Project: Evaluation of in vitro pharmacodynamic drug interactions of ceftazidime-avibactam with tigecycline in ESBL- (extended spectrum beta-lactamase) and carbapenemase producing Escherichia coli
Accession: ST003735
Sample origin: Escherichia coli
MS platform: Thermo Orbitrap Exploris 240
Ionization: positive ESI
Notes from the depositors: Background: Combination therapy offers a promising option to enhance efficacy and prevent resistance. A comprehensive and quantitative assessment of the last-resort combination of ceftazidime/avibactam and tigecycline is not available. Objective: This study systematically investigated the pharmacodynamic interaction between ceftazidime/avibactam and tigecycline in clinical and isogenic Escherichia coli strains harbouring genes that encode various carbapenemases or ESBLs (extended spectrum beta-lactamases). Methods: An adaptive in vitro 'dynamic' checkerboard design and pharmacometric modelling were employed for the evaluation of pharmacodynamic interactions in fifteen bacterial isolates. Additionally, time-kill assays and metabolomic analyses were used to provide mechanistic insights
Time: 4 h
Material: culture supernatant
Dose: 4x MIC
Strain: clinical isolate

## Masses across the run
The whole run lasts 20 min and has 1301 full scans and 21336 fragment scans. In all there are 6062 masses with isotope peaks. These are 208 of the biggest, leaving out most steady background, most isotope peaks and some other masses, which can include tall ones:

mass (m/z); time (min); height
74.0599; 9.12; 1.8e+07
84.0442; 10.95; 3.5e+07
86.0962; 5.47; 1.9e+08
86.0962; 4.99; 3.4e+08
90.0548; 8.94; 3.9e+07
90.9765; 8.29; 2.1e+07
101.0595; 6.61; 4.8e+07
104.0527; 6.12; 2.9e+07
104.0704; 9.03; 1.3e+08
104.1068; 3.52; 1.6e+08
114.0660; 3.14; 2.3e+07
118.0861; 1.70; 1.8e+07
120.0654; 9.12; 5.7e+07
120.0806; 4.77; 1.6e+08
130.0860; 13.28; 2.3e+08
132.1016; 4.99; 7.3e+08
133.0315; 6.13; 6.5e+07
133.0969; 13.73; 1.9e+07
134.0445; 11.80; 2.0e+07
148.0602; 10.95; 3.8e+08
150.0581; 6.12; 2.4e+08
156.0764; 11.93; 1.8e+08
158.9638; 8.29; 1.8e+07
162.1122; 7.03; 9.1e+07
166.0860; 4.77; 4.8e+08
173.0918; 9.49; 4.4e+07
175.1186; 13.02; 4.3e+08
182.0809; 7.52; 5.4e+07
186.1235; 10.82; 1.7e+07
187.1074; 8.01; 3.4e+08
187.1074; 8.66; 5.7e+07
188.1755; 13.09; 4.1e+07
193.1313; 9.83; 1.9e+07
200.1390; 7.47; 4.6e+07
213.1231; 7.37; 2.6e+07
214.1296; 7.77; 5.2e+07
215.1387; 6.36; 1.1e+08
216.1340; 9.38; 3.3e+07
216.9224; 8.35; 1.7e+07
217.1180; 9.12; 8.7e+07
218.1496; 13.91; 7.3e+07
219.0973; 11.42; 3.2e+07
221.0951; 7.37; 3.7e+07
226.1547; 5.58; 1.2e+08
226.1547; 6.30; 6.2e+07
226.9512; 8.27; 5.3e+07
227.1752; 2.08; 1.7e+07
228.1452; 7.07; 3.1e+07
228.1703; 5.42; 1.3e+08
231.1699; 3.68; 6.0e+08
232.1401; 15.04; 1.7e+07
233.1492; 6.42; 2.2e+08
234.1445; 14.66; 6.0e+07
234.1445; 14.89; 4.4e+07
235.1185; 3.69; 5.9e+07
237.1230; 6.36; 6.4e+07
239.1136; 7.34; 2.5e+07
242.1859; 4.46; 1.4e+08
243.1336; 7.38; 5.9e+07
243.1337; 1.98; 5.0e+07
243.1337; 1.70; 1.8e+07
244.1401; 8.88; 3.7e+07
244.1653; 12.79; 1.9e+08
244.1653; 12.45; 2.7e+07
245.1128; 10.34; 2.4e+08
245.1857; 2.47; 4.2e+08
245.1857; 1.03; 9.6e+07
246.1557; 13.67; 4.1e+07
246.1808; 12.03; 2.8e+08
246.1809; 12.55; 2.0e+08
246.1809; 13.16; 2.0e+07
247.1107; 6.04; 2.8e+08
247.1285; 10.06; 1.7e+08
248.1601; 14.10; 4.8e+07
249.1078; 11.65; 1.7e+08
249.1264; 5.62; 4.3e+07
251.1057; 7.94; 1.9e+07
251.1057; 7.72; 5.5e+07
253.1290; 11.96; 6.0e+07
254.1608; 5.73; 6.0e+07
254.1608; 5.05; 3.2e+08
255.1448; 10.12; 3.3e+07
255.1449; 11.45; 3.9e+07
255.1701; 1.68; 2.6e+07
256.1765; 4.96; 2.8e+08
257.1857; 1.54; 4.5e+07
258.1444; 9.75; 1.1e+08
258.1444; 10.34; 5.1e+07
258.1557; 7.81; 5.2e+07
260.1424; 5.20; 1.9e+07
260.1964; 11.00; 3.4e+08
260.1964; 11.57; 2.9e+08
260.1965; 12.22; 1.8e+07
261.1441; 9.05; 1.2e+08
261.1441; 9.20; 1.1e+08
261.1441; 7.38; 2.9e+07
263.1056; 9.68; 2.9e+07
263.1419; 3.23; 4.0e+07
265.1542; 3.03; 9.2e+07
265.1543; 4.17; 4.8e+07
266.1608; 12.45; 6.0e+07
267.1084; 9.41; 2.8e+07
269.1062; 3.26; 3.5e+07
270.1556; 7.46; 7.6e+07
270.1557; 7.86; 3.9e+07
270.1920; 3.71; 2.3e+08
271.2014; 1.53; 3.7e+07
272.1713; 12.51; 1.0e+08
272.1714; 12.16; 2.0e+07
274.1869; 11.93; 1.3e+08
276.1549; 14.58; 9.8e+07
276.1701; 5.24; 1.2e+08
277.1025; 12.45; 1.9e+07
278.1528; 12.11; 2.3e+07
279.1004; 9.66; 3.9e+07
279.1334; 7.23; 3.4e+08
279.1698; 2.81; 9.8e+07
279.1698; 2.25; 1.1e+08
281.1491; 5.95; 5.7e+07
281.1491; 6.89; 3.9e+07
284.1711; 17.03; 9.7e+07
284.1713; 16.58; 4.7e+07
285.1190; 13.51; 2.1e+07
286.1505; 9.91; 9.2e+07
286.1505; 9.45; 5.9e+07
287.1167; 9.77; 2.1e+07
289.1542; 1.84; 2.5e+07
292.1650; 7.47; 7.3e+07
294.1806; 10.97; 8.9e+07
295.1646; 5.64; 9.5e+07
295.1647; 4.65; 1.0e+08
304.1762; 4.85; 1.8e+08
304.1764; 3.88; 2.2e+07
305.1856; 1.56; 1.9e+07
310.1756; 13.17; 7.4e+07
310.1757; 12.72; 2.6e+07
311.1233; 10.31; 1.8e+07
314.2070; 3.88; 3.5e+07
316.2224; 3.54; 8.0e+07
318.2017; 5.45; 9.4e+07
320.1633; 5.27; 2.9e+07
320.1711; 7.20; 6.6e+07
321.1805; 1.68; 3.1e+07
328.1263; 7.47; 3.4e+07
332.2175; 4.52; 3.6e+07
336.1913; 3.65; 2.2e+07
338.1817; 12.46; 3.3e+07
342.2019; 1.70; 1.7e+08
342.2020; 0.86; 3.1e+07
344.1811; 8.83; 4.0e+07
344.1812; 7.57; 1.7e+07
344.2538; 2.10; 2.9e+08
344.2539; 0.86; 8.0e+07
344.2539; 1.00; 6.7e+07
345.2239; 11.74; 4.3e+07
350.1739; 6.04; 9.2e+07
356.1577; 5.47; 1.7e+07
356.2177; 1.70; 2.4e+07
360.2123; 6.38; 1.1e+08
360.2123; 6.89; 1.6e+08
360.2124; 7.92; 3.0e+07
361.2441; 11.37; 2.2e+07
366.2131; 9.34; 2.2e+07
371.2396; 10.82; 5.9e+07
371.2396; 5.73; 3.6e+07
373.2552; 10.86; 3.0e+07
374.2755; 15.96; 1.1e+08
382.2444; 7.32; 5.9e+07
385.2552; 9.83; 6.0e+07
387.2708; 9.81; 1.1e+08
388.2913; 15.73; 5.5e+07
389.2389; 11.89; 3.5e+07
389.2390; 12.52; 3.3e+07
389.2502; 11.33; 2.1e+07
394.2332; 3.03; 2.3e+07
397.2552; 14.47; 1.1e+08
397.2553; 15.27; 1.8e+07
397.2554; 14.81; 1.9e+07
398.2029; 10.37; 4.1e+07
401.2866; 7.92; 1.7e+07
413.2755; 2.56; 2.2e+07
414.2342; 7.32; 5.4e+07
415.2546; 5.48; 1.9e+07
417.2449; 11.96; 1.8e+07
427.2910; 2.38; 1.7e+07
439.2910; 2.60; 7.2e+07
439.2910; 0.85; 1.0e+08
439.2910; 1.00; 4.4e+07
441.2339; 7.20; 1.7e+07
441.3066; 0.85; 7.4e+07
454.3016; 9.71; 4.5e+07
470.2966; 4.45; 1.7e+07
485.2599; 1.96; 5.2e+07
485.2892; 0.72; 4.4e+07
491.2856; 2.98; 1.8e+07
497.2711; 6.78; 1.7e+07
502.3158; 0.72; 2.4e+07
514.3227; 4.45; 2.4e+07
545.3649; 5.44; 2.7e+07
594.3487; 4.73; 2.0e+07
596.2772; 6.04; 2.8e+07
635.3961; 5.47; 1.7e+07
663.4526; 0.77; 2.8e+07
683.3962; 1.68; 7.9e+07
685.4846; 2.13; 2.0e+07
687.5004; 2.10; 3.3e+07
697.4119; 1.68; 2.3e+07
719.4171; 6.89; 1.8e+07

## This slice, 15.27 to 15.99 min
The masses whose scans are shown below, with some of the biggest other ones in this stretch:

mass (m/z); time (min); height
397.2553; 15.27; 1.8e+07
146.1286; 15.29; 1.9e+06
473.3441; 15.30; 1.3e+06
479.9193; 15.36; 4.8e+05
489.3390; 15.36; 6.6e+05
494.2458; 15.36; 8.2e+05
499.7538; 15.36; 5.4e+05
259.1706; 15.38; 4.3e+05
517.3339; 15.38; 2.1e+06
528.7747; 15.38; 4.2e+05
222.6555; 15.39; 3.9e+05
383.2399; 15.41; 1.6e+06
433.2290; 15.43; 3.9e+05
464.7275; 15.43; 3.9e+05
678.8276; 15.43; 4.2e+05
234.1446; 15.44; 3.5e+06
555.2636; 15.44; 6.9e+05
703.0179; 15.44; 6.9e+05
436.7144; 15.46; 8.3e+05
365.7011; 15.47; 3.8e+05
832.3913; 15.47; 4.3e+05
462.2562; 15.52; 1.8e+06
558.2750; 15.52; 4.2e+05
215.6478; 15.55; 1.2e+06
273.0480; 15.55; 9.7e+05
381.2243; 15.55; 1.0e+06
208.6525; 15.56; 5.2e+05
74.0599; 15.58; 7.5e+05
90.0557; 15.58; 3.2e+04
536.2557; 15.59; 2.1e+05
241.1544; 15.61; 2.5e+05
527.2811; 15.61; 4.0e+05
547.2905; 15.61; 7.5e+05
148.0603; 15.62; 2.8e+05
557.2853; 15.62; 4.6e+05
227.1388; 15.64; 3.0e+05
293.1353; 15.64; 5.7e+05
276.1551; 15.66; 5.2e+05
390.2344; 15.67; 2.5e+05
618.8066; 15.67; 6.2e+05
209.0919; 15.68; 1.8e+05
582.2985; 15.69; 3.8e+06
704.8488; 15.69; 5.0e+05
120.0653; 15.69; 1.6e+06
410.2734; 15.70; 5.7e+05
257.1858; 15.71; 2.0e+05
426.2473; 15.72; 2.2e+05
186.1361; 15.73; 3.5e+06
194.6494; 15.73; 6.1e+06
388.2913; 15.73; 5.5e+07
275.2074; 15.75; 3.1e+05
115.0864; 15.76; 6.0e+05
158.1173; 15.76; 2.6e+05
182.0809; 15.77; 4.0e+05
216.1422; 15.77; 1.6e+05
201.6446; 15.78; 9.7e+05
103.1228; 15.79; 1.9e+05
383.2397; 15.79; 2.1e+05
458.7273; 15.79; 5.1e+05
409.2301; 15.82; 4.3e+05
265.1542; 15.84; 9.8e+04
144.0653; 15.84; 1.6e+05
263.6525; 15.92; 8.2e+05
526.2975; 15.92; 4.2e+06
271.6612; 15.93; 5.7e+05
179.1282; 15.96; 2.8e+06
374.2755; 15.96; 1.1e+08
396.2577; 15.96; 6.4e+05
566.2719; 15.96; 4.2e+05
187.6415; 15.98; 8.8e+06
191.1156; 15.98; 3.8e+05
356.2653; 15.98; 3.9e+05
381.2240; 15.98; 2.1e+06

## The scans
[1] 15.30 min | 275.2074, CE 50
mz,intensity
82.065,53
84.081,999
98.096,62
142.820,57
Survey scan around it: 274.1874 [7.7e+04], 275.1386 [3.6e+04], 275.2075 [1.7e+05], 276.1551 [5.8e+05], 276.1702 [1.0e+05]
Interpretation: Best ion formula, uncertain: C12H27N4O3+. Class: Carboxylic acids and derivatives.
Peak assignments: 82.065 C5H8N+ (C7H19N3O3 lost); 84.081 C5H10N+ (C7H17N3O3 lost); 98.096 C6H12N+ (C6H15N3O3 lost)

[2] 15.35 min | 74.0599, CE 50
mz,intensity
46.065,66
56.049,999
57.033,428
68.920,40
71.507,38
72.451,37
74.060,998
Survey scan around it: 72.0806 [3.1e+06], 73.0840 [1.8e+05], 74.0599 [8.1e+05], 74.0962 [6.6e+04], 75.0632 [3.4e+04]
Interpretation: Likely formula C3H7NO ([M+H]+, ion C3H8NO+).
Candidates for C3H7NO [M+H]+, with the chance of each: Aminoacetone, CC(=O)CN (39%); Propanamide, CCC(N)=O (9%); 2-aminoprop-2-en-1-ol, C=C(N)CO (3%); none of these (49%)
Peak assignments: 46.065 C2H8N+ (CO lost); 56.049 C3H6N+ (H2O lost); 57.033 C3H5O+ (NH3 lost); 74.060 C3H8NO+ (precursor)

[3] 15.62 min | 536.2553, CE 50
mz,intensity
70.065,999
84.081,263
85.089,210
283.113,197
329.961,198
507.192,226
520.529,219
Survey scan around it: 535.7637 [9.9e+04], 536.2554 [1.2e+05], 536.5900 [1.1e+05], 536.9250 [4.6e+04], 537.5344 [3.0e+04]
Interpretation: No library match. Formula: undetermined. By mass alone: 84.081 C5H10N+, 70.065 C4H8N+. Possible markers: 84.081 (lysine or pipecolate immonium), 70.065 (proline immonium). The spectrum may be mixed.

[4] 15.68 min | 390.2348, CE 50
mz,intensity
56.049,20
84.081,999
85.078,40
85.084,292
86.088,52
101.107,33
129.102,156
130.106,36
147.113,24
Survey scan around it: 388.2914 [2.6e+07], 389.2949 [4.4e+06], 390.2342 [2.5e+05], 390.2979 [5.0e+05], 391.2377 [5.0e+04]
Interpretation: Tentatively aspartyllysyllysine, NCCCCC(NC(=O)C(CCCCN)NC(=O)C(N)CC(=O)O)C(=O)O or a related isomer (C16H31N5O6, [M+H]+). The spectrum may be mixed.
Peak assignments: 84.081 C5H10N+; 129.102 C6H13N2O+

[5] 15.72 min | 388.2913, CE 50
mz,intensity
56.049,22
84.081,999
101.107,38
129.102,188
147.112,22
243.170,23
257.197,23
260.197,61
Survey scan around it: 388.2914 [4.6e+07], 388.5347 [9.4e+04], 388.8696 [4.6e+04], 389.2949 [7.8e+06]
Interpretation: Likely formula C18H37N5O4 ([M+H]+, ion C18H38N5O4+).
Candidates for C18H37N5O4 [M+H]+, with the chance of each: lysylleucyllysine, CC(C)CC(NC(=O)C(N)CCCCN)C(=O)NC(CCCCN)C(=O)O (13%); leucyllysyllysine, CC(C)CC(N)C(=O)NC(CCCCN)C(=O)NC(CCCCN)C(=O)O (4%); lysylisoleucyllysine, CCC(C)C(NC(=O)C(N)CCCCN)C(=O)NC(CCCCN)C(=O)O (4%); none of these (79%)
Peak assignments: 84.081 C5H10N+; 129.102 C6H13N2O+; 260.197 C12H26N3O3+ (C6H12N2O lost)

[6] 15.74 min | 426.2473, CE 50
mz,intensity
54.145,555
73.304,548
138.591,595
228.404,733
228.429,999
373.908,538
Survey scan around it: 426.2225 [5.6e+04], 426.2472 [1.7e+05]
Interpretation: Appears at about the same time as scan 5, and the two masses fit one molecule, C18H37N5O4, as [M+H]+ there and [M+K]+ here. The ion is then C18H37KN5O4+.

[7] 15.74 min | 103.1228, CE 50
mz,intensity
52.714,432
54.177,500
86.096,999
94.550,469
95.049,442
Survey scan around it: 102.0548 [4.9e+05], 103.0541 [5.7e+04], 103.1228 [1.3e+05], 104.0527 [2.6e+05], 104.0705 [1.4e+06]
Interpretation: Likely formula C5H14N2 ([M+H]+, ion C5H15N2+).

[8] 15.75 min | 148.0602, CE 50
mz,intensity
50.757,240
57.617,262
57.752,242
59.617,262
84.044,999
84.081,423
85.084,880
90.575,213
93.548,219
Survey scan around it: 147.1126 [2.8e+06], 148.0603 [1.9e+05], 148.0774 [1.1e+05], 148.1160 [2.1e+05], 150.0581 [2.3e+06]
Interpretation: Ion formula C5H10NO4+; adduct and structure open. Possibly formed in the source. Much of the strong signal is not assigned to this ion. The spectrum may be mixed.

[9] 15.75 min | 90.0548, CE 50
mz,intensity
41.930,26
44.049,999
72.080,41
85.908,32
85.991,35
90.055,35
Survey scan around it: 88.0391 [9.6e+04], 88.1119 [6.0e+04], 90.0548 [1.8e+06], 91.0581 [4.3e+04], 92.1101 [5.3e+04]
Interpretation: Likely formula C3H7NO2 ([M+H]+, ion C3H8NO2+).
Candidates for C3H7NO2 [M+H]+, with the chance of each: Sarcosine, CNCC(=O)O (37%); none of these (63%)
Peak assignments: 44.049 C2H6N+ (CH2O2 lost); 90.055 C3H8NO2+ (precursor)

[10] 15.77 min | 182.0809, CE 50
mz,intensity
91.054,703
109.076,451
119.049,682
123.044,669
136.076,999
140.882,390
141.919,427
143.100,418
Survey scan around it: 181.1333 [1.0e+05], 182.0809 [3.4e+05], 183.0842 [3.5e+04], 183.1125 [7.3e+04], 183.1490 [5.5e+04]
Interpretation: [M+H]+ of C9H11NO3, probably Tyrosine, NC(Cc1ccc(O)cc1)C(=O)O. Class: Carboxylic acids and derivatives.
Candidates for C9H11NO3 [M+H]+, with the chance of each: Tyrosine, NC(Cc1ccc(O)cc1)C(=O)O (89%); none of these (11%)
Peak assignments: 91.054 C7H7+ benzyl/tropylium; 119.049 C8H7O+ (CH5NO2 lost); 123.044 C7H7O2+ (C2H5NO lost); 136.076 C8H10NO+ tyrosine immonium

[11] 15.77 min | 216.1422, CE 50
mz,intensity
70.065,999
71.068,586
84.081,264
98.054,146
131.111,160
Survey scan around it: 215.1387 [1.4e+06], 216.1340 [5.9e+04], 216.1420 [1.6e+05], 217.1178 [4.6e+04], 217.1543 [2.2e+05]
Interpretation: Likely formula C10H18N2O3 ([M+H]+, ion C10H19N2O3+). Class: Carboxylic acids and derivatives. The selected precursor is its M+1 isotope peak.

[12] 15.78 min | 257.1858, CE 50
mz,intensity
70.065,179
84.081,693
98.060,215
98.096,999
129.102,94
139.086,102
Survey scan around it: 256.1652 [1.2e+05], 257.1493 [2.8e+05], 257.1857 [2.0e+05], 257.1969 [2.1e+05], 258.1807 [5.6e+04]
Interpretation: Likely formula C13H24N2O3 ([M+H]+, ion C13H25N2O3+). Class: Carboxylic acids and derivatives. The spectrum may be mixed.
Peak assignments: 70.065 C4H8N+ (C9H17NO3 lost); 84.081 C5H10N+ (C8H15NO3 lost); 98.060 C5H8NO+ (C8H17NO2 lost); 98.096 C6H12N+ (C7H13NO3 lost); 129.102 C6H13N2O+ (C7H12O2 lost); 139.086 C7H11N2O+ (C6H14O2 lost)

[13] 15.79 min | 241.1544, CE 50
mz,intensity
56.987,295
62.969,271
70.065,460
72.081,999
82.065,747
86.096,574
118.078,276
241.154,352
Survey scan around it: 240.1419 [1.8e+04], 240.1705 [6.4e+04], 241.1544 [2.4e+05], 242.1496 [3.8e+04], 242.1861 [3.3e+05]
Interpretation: Likely formula C12H20N2O3 ([M+H]+, ion C12H21N2O3+). Class: Carboxylic acids and derivatives.
Peak assignments: 70.065 C4H8N+ (C8H13NO3 lost); 72.081 C4H10N+ (C8H11NO3 lost); 82.065 C5H8N+ (C7H13NO3 lost); 86.096 C5H12N+ (C7H9NO3 lost); 118.078 C9H10+•; 241.154 C12H21N2O3+ (precursor)

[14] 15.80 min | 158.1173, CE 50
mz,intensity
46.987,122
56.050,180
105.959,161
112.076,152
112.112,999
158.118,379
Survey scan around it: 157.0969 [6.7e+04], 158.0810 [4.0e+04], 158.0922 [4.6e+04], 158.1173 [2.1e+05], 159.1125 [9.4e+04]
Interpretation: Likely formula C8H15NO2 ([M+H]+, ion C8H16NO2+). Class: Carboxylic acids and derivatives.
Peak assignments: 56.050 C3H6N+ (C5H10O2 lost); 112.076 C6H10NO+ (C2H6O lost); 112.112 C7H14N+ (CH2O2 lost); 158.118 C8H16NO2+ (precursor)

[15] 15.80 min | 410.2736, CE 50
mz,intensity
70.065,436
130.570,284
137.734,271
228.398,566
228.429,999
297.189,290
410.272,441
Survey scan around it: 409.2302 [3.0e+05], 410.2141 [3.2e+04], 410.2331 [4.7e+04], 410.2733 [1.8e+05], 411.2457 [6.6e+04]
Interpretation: Appears at about the same time as scan 5, and together they fit one molecule, C18H37N5O4, as [M+H]+ there and [M+Na]+ here. That would make the ion C18H37N5NaO4+.

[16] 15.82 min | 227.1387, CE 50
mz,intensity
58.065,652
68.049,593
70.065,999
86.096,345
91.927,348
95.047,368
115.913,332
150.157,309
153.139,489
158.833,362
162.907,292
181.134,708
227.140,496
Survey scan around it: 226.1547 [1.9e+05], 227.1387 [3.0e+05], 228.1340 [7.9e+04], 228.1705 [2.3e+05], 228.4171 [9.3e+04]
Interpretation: Likely formula C11H18N2O3 ([M+H]+, ion C11H19N2O3+). Class: Carboxylic acids and derivatives.
Candidates for C11H18N2O3 [M+H]+, with the chance of each: cyclo(L-Leu-L-4-Hyp), CC(C)CC1NC(=O)C2CC(O)CN2C1=O (12%); CC(C)CC1NC(=O)C2C(O)CCN2C1=O (10%); CCC(C)C1NC(=O)C2C(O)CCN2C1=O (7%); CCC(C)C1NC(=O)C2CCC(O)N2C1=O (4%); Staphyloamide A, CCC(C)C1NC(=O)C2(O)CCCN2C1=O (4%); none of these (63%)
Peak assignments: 58.065 C3H8N+ (C8H11NO3 lost); 68.049 C4H6N+ (C7H13NO3 lost); 70.065 C4H8N+ (C7H11NO3 lost); 86.096 C5H12N+ (C6H7NO3 lost); 153.139 C9H17N2+ (C2H2O3 lost); 181.134 C10H17N2O+ (CH2O2 lost); 227.140 C11H19N2O3+ (precursor)

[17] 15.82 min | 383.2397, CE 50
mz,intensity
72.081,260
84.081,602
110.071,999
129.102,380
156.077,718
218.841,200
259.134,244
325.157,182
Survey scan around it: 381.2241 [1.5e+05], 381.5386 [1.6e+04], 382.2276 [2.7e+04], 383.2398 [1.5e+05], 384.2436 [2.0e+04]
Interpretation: Tentatively CC(C)C(NC(=O)C(N)CCCCN)C(=O)NC(Cc1cnc[nH]1)C(=O)O or a related isomer (C17H30N6O4, [M+H]+). Class: Polypeptides.
Peak assignments: 72.081 C4H10N+; 84.081 C5H10N+; 110.071 C5H8N3+; 129.102 C6H13N2O+; 156.077 C6H10N3O2+

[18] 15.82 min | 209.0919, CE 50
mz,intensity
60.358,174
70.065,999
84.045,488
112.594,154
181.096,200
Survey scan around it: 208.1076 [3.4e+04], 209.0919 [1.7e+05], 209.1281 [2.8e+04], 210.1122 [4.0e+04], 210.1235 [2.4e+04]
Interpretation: Ion formula C10H13N2O3+; adduct and structure open. Class: Carboxylic acids and derivatives.
Candidates, with the chance of each: 1,7-diazatricyclo[7.3.0.03,7]dodecane-2,6,8-trione, O=C1C2CCC(=O)N2C(=O)C2CCCN12 as [M+H]+ (21%); Cyclo(Pro-Glu), O=C(O)CCC1NC(=O)C2CCCN2C1=O as [M+H-H2O]+ (10%); PyroGlu-Pro, O=C1CCC(C(=O)N2CCCC2C(=O)O)N1 as [M+H-H2O]+ (6%); none of these (63%)
Peak assignments: 70.065 C4H8N+ (C6H5NO3 lost); 84.045 C4H6NO+ (C6H7NO2 lost); 181.096 C9H13N2O2+ (CO lost)

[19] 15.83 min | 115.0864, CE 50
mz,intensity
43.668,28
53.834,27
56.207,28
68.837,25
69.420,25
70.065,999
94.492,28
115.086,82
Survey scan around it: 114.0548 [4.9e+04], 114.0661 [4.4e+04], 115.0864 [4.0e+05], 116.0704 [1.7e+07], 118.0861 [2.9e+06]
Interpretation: Ion formula C5H11N2O+; adduct and structure open. Class: Carboxylic acids and derivatives. A better scan would help confirm this.
Peak assignments: 70.065 C4H8N+ (CH3NO lost); 115.086 C5H11N2O+ (precursor)

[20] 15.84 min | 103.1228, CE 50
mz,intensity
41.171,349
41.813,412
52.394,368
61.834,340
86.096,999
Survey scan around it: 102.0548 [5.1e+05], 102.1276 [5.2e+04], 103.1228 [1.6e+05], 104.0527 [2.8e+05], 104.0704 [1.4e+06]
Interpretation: Ion formula C5H15N2+; adduct and structure open. A better scan would help confirm this.

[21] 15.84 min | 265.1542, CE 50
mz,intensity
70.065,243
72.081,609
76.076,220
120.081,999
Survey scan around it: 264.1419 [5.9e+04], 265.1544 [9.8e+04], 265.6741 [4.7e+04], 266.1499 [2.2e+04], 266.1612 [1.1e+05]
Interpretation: Likely Valylphenylalanine, CC(C)C(N)C(=O)NC(Cc1ccccc1)C(=O)O or a close isomer (C14H20N2O3, [M+H]+). Class: Carboxylic acids and derivatives.
Candidates for C14H20N2O3 [M+H]+, with the chance of each: Valylphenylalanine, CC(C)C(N)C(=O)NC(Cc1ccccc1)C(=O)O (29%); Phenylalanylvaline, CC(C)C(NC(=O)C(N)Cc1ccccc1)C(=O)O (7%); none of these (64%)
Peak assignments: 70.065 C4H8N+ (C10H13NO3 lost); 72.081 C4H10N+ (C10H11NO3 lost); 76.076 C3H10NO+ (C11H11NO2 lost); 120.081 C8H10N+ (C6H11NO3 lost)

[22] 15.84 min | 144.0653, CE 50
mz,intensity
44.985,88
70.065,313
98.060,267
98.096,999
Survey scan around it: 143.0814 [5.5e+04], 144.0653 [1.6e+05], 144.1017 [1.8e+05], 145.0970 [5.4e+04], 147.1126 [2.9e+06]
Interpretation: Likely formula C6H9NO3 ([M+H]+, ion C6H10NO3+). Much of the strong signal is not assigned to this ion. The spectrum may be mixed.

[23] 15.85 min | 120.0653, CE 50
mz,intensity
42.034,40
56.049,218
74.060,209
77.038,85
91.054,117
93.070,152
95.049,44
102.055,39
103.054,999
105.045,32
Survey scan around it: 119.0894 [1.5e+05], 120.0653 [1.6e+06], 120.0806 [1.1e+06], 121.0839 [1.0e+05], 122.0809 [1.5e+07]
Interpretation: Ion formula C4H10NO3+; adduct and structure open.

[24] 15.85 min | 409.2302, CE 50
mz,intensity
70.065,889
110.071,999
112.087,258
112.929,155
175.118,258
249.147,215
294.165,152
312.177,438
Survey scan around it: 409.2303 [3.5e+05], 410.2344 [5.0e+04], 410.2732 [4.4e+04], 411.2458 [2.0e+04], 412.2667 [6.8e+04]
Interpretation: Likely formula C17H28N8O4 ([M+H]+, ion C17H29N8O4+).
Candidates for C17H28N8O4 [M+H]+, with the chance of each: NC(N)=NCCCC(NC(=O)C(Cc1cnc[nH]1)NC(=O)C1CCCN1)C(=O)O (16%); NC(N)=NCCCC(N)C(=O)NC(Cc1cnc[nH]1)C(=O)N1CCCC1C(=O)O (8%); none of these (76%)
Peak assignments: 70.065 C4H8N+; 110.071 C5H8N3+; 112.087 C5H10N3+; 175.118 C6H15N4O2+; 249.147 C13H19N3O2+•; 312.177 C12H22N7O3+ (C5H7NO lost)

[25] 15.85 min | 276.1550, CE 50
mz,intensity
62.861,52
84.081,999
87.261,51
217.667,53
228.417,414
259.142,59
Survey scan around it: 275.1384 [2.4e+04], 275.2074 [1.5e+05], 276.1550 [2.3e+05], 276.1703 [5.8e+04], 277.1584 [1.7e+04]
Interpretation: Likely formula C11H21N3O5 ([M+H]+, ion C11H22N3O5+). Class: Carboxylic acids and derivatives. A better scan would help confirm this.
Candidates for C11H21N3O5 [M+H]+, with the chance of each: lysylglutamic acid, NCCCCC(N)C(=O)NC(CCC(=O)O)C(=O)O (48%); gamma-Glutamyllysine, NCCCCC(NC(=O)CCC(N)C(=O)O)C(=O)O (3%); none of these (49%)
Peak assignments: 84.081 C5H10N+ (C6H12N2O5 lost)

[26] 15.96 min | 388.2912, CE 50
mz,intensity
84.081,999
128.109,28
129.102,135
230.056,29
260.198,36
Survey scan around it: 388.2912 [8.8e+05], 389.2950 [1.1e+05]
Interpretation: Likely formula C18H37N5O4 ([M+H]+, ion C18H38N5O4+).
Candidates for C18H37N5O4 [M+H]+, with the chance of each: lysylleucyllysine, CC(C)CC(NC(=O)C(N)CCCCN)C(=O)NC(CCCCN)C(=O)O (13%); leucyllysyllysine, CC(C)CC(N)C(=O)NC(CCCCN)C(=O)NC(CCCCN)C(=O)O (4%); lysylisoleucyllysine, CCC(C)C(NC(=O)C(N)CCCCN)C(=O)NC(CCCCN)C(=O)O (4%); none of these (79%)
Peak assignments: 84.081 C5H10N+; 129.102 C6H13N2O+

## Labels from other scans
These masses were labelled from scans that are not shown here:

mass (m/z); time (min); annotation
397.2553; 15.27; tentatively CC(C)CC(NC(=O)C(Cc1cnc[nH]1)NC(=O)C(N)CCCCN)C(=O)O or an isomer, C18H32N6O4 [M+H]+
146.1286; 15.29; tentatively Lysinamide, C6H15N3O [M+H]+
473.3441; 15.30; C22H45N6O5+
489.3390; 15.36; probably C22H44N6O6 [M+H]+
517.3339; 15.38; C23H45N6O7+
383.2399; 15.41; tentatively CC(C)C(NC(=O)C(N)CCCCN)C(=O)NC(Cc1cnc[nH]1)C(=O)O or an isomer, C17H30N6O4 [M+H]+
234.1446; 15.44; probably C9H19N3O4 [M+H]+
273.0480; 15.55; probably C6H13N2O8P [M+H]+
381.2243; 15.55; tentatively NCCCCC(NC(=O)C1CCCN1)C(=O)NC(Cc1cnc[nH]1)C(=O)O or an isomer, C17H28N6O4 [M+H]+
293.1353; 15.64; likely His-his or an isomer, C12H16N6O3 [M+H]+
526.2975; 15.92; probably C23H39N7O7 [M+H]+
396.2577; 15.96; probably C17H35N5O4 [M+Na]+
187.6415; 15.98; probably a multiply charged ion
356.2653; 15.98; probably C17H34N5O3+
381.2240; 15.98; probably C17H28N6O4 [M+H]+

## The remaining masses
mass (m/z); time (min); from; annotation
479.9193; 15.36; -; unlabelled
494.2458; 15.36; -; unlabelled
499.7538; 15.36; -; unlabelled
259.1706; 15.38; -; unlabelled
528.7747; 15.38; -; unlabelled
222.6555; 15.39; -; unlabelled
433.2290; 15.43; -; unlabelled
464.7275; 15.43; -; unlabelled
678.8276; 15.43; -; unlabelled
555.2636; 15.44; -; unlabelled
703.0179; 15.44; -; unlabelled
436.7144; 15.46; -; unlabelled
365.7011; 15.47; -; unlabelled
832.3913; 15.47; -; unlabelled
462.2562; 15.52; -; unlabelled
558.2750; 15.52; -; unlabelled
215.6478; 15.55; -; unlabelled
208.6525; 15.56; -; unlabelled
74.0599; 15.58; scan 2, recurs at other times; probably C3H7NO [M+H]+ (perhaps background, or a peak's tail)
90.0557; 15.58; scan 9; probably C3H7NO2 [M+H]+
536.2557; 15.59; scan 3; unlabelled
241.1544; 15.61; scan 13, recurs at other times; probably C12H20N2O3 [M+H]+ (perhaps background, or a peak's tail)
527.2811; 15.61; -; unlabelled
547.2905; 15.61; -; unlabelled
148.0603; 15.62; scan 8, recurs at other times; probably C5H10NO4+ (the spectrum may be mixed) (perhaps background, or a peak's tail)
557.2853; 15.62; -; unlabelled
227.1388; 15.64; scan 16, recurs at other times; probably C11H18N2O3 [M+H]+ (perhaps background, or a peak's tail)
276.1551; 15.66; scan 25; probably C11H21N3O5 [M+H]+
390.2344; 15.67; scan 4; tentatively aspartyllysyllysine or an isomer, C16H31N5O6 [M+H]+ (the spectrum may be mixed)
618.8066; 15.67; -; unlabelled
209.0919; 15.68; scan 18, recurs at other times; C10H13N2O3+ (perhaps background, or a peak's tail)
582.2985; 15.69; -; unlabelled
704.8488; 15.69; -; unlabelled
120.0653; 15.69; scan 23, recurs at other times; probably C4H10NO3+ (perhaps background, or a peak's tail)
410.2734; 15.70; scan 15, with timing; probably [M+Na]+ of the molecule that gives 388.2913 (C18H37N5O4)
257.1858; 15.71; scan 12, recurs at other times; probably C13H24N2O3 [M+H]+ (the spectrum may be mixed) (perhaps background, or a peak's tail)
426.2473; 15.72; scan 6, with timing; probably [M+K]+ of the molecule that gives 388.2913 (C18H37N5O4)
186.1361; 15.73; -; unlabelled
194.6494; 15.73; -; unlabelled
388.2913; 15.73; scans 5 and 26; probably C18H37N5O4 [M+H]+
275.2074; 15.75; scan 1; tentatively C12H27N4O3+
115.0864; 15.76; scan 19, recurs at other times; probably C5H11N2O+ (perhaps background, or a peak's tail)
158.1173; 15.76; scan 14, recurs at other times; probably C8H15NO2 [M+H]+ (perhaps background, or a peak's tail)
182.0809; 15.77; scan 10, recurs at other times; likely Tyrosine, C9H11NO3 [M+H]+ (perhaps background, or a peak's tail)
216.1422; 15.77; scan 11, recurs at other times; perhaps an isotope peak of C10H19N2O3+ (perhaps background, or a peak's tail)
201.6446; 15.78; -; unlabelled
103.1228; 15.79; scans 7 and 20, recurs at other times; probably C5H14N2 [M+H]+ (perhaps background, or a peak's tail)
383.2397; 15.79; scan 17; tentatively CC(C)C(NC(=O)C(N)CCCCN)C(=O)NC(Cc1cnc[nH]1)C(=O)O or an isomer, C17H30N6O4 [M+H]+
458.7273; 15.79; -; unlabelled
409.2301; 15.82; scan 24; probably C17H28N8O4 [M+H]+
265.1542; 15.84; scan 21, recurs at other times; likely Valylphenylalanine or an isomer, C14H20N2O3 [M+H]+ (perhaps background, or a peak's tail)
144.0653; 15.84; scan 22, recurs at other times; probably C6H9NO3 [M+H]+ (the spectrum may be mixed) (perhaps background, or a peak's tail)
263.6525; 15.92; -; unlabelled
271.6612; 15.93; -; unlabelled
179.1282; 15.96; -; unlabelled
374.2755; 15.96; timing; probably [M+H]+ of the molecule that gives 396.2577 (C17H35N5O4)
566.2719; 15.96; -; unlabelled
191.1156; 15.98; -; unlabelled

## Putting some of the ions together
- At 15.73 min, 3 masses probably come from one molecule, C18H37N5O4: 388.2913 [M+H]+, 410.2734 [M+Na]+ and 426.2473 [M+K]+.
- At 15.96 min, 2 masses probably come from one molecule, C17H35N5O4: 396.2577 [M+Na]+ and 374.2755 [M+H]+.